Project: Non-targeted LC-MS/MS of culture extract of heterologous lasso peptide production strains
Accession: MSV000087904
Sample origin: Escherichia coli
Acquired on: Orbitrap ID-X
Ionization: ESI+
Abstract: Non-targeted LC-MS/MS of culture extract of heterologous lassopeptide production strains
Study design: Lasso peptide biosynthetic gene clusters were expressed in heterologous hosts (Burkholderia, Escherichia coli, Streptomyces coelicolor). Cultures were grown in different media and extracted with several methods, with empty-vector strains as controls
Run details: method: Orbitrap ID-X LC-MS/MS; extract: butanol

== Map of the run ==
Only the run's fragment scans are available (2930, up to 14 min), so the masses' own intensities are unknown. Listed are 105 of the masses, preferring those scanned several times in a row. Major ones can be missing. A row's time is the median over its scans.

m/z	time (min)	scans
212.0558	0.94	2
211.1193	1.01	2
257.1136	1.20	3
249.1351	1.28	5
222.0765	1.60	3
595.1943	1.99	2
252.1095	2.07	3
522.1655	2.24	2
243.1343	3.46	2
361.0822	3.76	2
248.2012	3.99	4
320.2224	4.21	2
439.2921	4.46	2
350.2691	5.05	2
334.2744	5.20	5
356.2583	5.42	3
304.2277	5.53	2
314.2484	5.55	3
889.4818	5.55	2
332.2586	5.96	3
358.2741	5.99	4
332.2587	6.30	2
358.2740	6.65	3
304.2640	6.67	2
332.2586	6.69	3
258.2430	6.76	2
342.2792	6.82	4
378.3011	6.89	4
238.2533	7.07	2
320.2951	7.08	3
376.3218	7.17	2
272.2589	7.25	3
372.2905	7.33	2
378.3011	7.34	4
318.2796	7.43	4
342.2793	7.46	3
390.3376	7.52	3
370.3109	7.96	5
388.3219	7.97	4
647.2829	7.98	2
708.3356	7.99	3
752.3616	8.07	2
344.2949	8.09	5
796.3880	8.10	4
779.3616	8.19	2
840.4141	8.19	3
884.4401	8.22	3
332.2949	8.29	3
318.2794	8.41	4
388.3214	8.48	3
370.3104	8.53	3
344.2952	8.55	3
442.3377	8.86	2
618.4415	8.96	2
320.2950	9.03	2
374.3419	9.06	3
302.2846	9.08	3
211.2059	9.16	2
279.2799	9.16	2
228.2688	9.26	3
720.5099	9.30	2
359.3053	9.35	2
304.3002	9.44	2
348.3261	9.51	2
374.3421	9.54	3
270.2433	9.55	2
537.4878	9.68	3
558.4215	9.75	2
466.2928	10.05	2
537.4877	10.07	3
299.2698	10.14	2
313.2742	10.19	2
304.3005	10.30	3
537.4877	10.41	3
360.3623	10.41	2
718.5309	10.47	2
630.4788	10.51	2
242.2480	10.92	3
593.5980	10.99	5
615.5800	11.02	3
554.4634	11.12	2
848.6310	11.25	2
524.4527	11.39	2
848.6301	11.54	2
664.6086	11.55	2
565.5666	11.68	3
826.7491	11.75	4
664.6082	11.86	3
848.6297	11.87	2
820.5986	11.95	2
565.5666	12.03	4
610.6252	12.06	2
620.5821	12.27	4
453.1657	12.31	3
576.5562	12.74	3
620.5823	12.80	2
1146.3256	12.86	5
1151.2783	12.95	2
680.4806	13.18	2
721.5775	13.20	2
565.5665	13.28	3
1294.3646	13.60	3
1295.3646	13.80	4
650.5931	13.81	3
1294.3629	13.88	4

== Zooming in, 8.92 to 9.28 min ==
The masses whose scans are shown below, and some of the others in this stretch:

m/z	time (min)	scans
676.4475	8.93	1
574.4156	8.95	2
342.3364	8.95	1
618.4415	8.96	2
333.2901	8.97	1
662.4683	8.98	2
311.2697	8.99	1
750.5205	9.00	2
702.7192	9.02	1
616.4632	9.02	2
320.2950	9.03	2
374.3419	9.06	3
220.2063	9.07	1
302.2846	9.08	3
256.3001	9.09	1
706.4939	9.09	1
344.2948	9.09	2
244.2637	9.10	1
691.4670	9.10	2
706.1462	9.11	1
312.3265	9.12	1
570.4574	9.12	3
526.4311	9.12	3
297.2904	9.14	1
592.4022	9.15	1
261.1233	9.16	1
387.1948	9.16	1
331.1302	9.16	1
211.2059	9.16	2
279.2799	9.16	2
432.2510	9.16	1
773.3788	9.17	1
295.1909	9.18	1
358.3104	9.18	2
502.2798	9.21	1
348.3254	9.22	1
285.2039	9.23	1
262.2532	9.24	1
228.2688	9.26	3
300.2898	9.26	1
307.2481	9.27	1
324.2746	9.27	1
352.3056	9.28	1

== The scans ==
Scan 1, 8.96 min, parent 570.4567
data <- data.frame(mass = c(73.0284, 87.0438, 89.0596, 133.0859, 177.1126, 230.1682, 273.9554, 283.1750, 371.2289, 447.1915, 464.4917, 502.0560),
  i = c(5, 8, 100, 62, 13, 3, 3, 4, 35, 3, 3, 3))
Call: C29H64NO9+; most likely C29H60O9 as [M+NH4]+. No structure assigned. Class: Organooxygen compounds.
Fragment ions: 73.0284: C3H5O2+; 87.0438: C4H7O2+; 89.0596: C4H9O2+; 133.0859: C6H13O3+; 177.1126: C8H17O4+; 283.1750: C12H27O7+
Chance of each structure for C29H60O9 [M+NH4]+: CCCCCCCCCCCC(C)OCCOCCOCCOCCOCCOCCOCCOCCO 0.26; CCCCCCCCCCCCCOCCOCCOCCOCCOCCOCCOCCOCCO 0.14; CCCCCCCCCCC(CC)OCCOCCOCCOCCOCCOCCOCCOCCO (in silico) 0.04; CCCCCCC(CCCCCC)OCCOCCOCCOCCOCCOCCOCCOCCO (in silico) 0.03; something else 0.53

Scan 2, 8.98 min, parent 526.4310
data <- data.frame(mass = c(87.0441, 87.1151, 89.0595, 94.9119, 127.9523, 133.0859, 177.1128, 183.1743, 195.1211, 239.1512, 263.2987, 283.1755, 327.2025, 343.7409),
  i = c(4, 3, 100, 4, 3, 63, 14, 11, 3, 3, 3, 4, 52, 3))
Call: C27H60NO8+; most likely C27H56O8 as [M+NH4]+. No structure assigned. Class: Organooxygen compounds.
Fragment ions: 183.1743: C12H23O+; 283.1755: C12H27O7+
Chance of each structure for C27H56O8 [M+NH4]+: CCCCCCCCCCCCCOCCOCCOCCOCCOCCOCCOCCO 0.19; CCCCCCCCCCCC(C)OCCOCCOCCOCCOCCOCCOCCO (in silico) 0.10; something else 0.71

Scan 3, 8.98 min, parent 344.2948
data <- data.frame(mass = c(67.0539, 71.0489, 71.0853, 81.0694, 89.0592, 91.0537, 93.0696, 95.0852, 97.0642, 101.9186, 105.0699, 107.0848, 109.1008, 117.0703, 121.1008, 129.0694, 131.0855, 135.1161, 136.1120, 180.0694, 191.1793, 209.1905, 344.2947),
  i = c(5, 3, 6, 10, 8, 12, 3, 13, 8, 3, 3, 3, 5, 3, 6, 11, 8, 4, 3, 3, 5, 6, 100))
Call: Ion formula probably C23H38NO+. A better scan would help confirm this.
Fragment ions: 67.0539: C5H7+; 71.0489: C4H7O+; 71.0853: C5H11+; 81.0694: C6H9+; 91.0537: C7H7+; 93.0696: C7H9+; 95.0852: C7H11+; 97.0642: C6H9O+; 105.0699: C8H9+; 107.0848: C8H11+; 109.1008: C8H13+; 117.0703: C9H9+; 121.1008: C9H13+; 129.0694: C10H9+; 131.0855: C10H11+; 135.1161: C10H15+; 136.1120: C9H14N+; 191.1793: C14H23+; 209.1905: C14H25O+; 344.2947: precursor

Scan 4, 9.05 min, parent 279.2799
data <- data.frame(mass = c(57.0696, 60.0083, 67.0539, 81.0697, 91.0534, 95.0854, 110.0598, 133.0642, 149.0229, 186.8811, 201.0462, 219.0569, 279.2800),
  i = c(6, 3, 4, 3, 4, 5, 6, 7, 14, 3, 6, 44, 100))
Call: Ion formula probably C18H35N2+. This ion alone may not settle the call.

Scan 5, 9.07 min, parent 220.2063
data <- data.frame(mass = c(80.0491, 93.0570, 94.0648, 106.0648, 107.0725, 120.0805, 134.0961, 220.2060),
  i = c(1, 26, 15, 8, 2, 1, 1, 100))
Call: The ion is C15H26N+. Class: Pyridines and derivatives.
Fragment ions: 93.0570: C6H7N+•; 94.0648: C6H8N+; 106.0648: C7H8N+; 120.0805: C8H10N+; 220.2060: precursor

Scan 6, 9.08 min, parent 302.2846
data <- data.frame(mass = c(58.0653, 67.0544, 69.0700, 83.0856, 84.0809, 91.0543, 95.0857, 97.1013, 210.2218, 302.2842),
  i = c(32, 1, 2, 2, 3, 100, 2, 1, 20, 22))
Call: The ion is C21H36N+. Class: Benzene and substituted derivatives.
Fragment ions: 58.0653: C3H8N+; 91.0543: C7H7+; 210.2218: C14H28N+ (loss of C7H8); 302.2842: precursor

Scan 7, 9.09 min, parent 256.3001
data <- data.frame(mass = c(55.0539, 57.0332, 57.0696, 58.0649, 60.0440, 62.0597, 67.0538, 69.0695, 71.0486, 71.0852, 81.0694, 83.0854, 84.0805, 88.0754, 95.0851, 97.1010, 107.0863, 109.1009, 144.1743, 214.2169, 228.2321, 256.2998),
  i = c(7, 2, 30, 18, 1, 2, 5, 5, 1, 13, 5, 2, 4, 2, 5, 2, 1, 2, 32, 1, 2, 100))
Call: The ion is C17H38N+. Class: Organonitrogen compounds.
Fragment ions: 55.0539: C4H7+; 57.0696: C4H9+; 58.0649: C3H8N+; 69.0695: C5H9+; 71.0852: C5H11+; 83.0854: C6H11+; 97.1010: C7H13+; 144.1743: C9H22N+; 256.2998: precursor

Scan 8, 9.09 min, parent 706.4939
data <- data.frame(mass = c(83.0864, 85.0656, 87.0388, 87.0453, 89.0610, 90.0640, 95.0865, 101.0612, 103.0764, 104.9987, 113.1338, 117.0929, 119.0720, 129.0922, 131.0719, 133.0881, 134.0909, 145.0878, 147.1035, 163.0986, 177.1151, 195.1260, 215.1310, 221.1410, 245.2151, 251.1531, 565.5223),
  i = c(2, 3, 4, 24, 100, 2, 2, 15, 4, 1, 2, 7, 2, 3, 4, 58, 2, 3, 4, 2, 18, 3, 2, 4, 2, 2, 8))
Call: Ion formula probably C33H72NO14+. A better scan would help confirm this.

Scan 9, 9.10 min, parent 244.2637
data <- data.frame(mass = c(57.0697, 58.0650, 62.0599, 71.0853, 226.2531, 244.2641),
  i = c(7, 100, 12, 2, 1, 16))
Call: C15H34NO+; most likely C15H33NO as [M+H]+. No structure assigned.
Fragment ions: 57.0697: C4H9+; 58.0650: C3H8N+; 62.0599: C2H8NO+; 244.2641: precursor

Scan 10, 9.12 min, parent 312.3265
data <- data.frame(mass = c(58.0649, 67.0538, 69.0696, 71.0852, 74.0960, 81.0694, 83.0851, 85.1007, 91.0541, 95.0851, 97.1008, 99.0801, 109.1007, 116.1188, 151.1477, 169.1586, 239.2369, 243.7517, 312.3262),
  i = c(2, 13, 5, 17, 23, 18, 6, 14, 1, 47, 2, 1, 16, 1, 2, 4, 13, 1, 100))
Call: The ion is C20H42NO+.
Fragment ions: 58.0649: C3H8N+; 67.0538: C5H7+; 69.0696: C5H9+; 71.0852: C5H11+; 74.0960: C4H12N+; 81.0694: C6H9+; 83.0851: C6H11+; 85.1007: C6H13+; 95.0851: C7H11+; 109.1007: C8H13+; 151.1477: C11H19+; 169.1586: C11H21O+; 239.2369: C16H31O+ (loss of C4H11N); 312.3262: precursor

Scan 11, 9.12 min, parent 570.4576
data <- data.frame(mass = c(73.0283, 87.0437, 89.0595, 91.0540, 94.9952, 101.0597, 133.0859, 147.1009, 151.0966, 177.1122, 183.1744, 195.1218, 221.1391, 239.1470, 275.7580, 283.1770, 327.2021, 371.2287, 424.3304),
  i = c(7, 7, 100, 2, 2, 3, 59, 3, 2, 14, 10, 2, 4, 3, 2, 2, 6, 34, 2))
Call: C29H64NO9+; most likely C29H60O9 as [M+NH4]+. No structure assigned. Class: Organooxygen compounds.
Fragment ions: 73.0283: C3H5O2+; 87.0437: C4H7O2+; 89.0595: C4H9O2+; 133.0859: C6H13O3+; 177.1122: C8H17O4+; 183.1744: C12H23O+
Chance of each structure for C29H60O9 [M+NH4]+: CCCCCCCCCCCC(C)OCCOCCOCCOCCOCCOCCOCCOCCO 0.26; CCCCCCCCCCCCCOCCOCCOCCOCCOCCOCCOCCOCCO 0.14; CCCCCCCCCCC(CC)OCCOCCOCCOCCOCCOCCOCCOCCO (in silico) 0.04; CCCCCCC(CCCCCC)OCCOCCOCCOCCOCCOCCOCCOCCO (in silico) 0.03; something else 0.53

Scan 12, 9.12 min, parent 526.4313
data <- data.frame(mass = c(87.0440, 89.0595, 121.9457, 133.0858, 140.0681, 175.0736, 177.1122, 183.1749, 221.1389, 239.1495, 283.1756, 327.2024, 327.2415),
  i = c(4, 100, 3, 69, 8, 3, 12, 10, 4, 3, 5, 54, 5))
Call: C27H60NO8+; most likely C27H56O8 as [M+NH4]+. No structure assigned. Class: Organooxygen compounds.
Fragment ions: 183.1749: C12H23O+; 283.1756: C12H27O7+
Chance of each structure for C27H56O8 [M+NH4]+: CCCCCCCCCCCCCOCCOCCOCCOCCOCCOCCOCCO 0.19; CCCCCCCCCCCC(C)OCCOCCOCCOCCOCCOCCOCCO (in silico) 0.10; something else 0.71

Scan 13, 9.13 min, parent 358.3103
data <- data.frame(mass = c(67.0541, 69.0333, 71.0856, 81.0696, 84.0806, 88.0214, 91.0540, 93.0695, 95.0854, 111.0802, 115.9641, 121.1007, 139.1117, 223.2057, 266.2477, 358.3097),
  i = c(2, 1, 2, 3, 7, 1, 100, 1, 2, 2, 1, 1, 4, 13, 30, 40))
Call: Ion formula probably C24H40NO+.
Fragment ions: 84.0806: C5H10N+; 91.0540: C7H7+; 223.2057: C15H27O+; 266.2477: C17H32NO+ (loss of C7H8); 358.3097: precursor

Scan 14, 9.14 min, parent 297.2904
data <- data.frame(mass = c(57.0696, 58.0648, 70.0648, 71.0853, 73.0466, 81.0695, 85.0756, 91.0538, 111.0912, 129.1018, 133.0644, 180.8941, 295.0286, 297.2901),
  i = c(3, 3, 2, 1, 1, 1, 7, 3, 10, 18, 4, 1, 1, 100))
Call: The ion is C18H37N2O+.
Fragment ions: 57.0696: C4H9+; 58.0648: C3H8N+; 70.0648: C4H8N+; 71.0853: C5H11+; 81.0695: C6H9+; 85.0756: C4H9N2+; 91.0538: C7H7+; 111.0912: C6H11N2+; 129.1018: C6H13N2O+; 297.2901: precursor

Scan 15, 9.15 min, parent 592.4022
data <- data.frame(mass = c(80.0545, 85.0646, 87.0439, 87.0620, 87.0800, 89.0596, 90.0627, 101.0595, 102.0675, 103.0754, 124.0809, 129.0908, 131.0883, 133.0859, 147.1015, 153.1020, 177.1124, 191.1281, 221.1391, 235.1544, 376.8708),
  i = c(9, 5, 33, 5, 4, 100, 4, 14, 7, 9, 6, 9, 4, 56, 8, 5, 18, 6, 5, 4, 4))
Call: Low-mass fragments fit 153.1020 C8H13N2O+, 147.1015 C7H15O3+, 133.0859 C6H13O3+, 129.0908 C7H13O2+, 103.0754 C5H11O2+, 101.0595 C5H9O2+, 89.0596 C4H9O2+, 87.0439 C4H7O2+.

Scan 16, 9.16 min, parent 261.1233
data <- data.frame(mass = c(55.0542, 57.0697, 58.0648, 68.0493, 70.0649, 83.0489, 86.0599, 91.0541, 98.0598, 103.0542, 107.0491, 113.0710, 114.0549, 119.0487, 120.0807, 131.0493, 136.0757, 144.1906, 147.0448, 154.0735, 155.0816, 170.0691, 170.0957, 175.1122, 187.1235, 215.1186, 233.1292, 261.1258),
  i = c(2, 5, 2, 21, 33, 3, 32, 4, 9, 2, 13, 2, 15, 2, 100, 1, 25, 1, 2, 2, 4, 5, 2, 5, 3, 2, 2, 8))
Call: C14H17N2O3+; most likely C14H16N2O3 as [M+H]+. No structure assigned. Class: Carboxylic acids and derivatives.
Fragment ions: 57.0697: C4H9+; 68.0493: C4H6N+; 70.0649: C4H8N+; 86.0599: C4H8NO+; 91.0541: C7H7+; 98.0598: C5H8NO+; 107.0491: C7H7O+; 114.0549: C5H8NO2+; 120.0807: C8H10N+; 136.0757: C8H10NO+; 155.0816: C7H11N2O2+; 175.1122: C12H15O+ (loss of C2H2N2O2); 261.1258: precursor

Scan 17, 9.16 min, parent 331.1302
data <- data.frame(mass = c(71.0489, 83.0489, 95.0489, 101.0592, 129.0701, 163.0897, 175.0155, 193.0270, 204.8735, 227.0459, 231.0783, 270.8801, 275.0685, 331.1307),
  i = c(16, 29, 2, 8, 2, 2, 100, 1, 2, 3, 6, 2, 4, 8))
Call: Low-mass fragments fit 101.0592 C5H9O2+, 83.0489 C5H7O+, 71.0489 C4H7O+. Candidate ion formulas, none certain: C15H24O6P+, score 0.22; C20H20NaO3+, score 0.09.

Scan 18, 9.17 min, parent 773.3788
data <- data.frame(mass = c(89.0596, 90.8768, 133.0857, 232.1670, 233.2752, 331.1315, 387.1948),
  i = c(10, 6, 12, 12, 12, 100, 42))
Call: Low-mass fragments fit 133.0857 C6H13O3+, 89.0596 C4H9O2+.

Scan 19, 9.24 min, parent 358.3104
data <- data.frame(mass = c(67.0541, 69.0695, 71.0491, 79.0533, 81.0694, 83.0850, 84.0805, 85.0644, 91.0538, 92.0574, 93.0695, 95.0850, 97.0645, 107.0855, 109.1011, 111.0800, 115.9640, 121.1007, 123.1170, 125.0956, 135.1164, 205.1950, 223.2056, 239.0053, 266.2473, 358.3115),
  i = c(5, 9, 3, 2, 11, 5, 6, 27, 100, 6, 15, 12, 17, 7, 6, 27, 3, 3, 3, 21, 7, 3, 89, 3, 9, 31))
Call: Ion formula probably C24H40NO+. This ion alone may not settle the call.
Fragment ions: 67.0541: C5H7+; 69.0695: C5H9+; 81.0694: C6H9+; 83.0850: C6H11+; 84.0805: C5H10N+; 85.0644: C5H9O+; 91.0538: C7H7+; 93.0695: C7H9+; 95.0850: C7H11+; 97.0645: C6H9O+; 107.0855: C8H11+; 109.1011: C8H13+; 111.0800: C7H11O+; 125.0956: C8H13O+; 135.1164: C10H15+; 223.2056: C15H27O+; 266.2473: C17H32NO+ (loss of C7H8); 358.3115: precursor

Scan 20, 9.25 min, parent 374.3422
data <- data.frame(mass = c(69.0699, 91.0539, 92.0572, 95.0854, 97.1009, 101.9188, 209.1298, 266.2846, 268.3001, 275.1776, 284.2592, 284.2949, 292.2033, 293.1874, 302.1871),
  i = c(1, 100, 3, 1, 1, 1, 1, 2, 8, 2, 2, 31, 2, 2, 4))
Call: The ion is C25H44NO+.
Fragment ions: 91.0539: C7H7+; 268.3001: C18H38N+; 284.2949: C18H38NO+ (loss of C7H6)
Chance of each structure for C25H43NO [M+H]+: n-benzyloctadecanamide, CCCCCCCCCCCCCCCCCC(=O)NCc1ccccc1 0.41; something else 0.59

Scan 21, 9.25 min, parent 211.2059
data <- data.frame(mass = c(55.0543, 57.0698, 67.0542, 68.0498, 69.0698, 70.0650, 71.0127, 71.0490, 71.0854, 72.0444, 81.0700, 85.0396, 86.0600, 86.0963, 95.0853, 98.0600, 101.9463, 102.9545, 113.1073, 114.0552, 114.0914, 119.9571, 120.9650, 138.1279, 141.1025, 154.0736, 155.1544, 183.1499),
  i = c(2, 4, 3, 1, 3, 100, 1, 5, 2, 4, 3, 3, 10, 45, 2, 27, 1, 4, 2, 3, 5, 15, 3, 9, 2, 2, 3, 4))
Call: Low-mass fragments fit 138.1279 C9H16N+.

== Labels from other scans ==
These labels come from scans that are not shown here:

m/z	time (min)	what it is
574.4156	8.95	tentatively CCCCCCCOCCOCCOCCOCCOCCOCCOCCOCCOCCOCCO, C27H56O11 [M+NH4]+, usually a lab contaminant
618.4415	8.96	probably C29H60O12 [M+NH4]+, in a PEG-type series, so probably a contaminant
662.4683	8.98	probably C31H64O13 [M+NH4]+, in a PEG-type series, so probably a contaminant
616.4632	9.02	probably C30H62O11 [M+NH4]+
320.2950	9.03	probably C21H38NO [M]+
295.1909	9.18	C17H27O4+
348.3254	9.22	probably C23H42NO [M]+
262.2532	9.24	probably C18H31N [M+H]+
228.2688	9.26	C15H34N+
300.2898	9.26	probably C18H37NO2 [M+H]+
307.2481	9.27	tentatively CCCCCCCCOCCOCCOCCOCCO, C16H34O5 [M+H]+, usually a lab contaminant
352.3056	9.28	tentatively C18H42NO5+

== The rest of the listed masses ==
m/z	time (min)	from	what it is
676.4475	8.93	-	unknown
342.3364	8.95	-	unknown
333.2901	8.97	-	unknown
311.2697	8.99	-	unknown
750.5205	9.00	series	likely an ethoxylated polymer, in a series with steps of C2H4O
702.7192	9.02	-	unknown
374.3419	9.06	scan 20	C25H44NO+
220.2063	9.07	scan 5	C15H26N+
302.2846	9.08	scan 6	C21H36N+
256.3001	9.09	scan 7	C17H38N+
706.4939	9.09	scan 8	tentatively C33H72NO14+, in a PEG-type series, so probably a contaminant
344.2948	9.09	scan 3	tentatively C23H38NO+
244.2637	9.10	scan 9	probably C15H33NO [M+H]+
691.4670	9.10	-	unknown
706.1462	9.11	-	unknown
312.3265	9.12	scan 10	C20H42NO+
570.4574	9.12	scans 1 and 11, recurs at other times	probably C29H60O9 [M+NH4]+ (perhaps background, or a peak's tail)
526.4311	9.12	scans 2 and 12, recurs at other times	probably C27H56O8 [M+NH4]+ (perhaps background, or a peak's tail)
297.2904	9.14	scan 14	C18H37N2O+
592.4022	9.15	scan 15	unknown
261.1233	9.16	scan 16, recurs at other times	probably C14H16N2O3 [M+H]+ (perhaps background, or a peak's tail)
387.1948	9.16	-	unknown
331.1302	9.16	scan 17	unknown
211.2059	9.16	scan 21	unknown
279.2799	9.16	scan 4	tentatively C18H35N2+
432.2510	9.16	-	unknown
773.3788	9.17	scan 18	unknown
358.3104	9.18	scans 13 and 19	tentatively C24H40NO+
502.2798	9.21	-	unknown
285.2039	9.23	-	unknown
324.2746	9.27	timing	probably [M+NH4]+ of the molecule that gives 307.2481 (tentatively CCCCCCCCOCCOCCOCCOCCO), usually a lab contaminant

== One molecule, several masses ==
- At 9.27 min, 2 masses probably come from one molecule, tentatively CCCCCCCCOCCOCCOCCOCCO (C16H34O5), usually a lab contaminant: 307.2481 [M+H]+ and 324.2746 [M+NH4]+.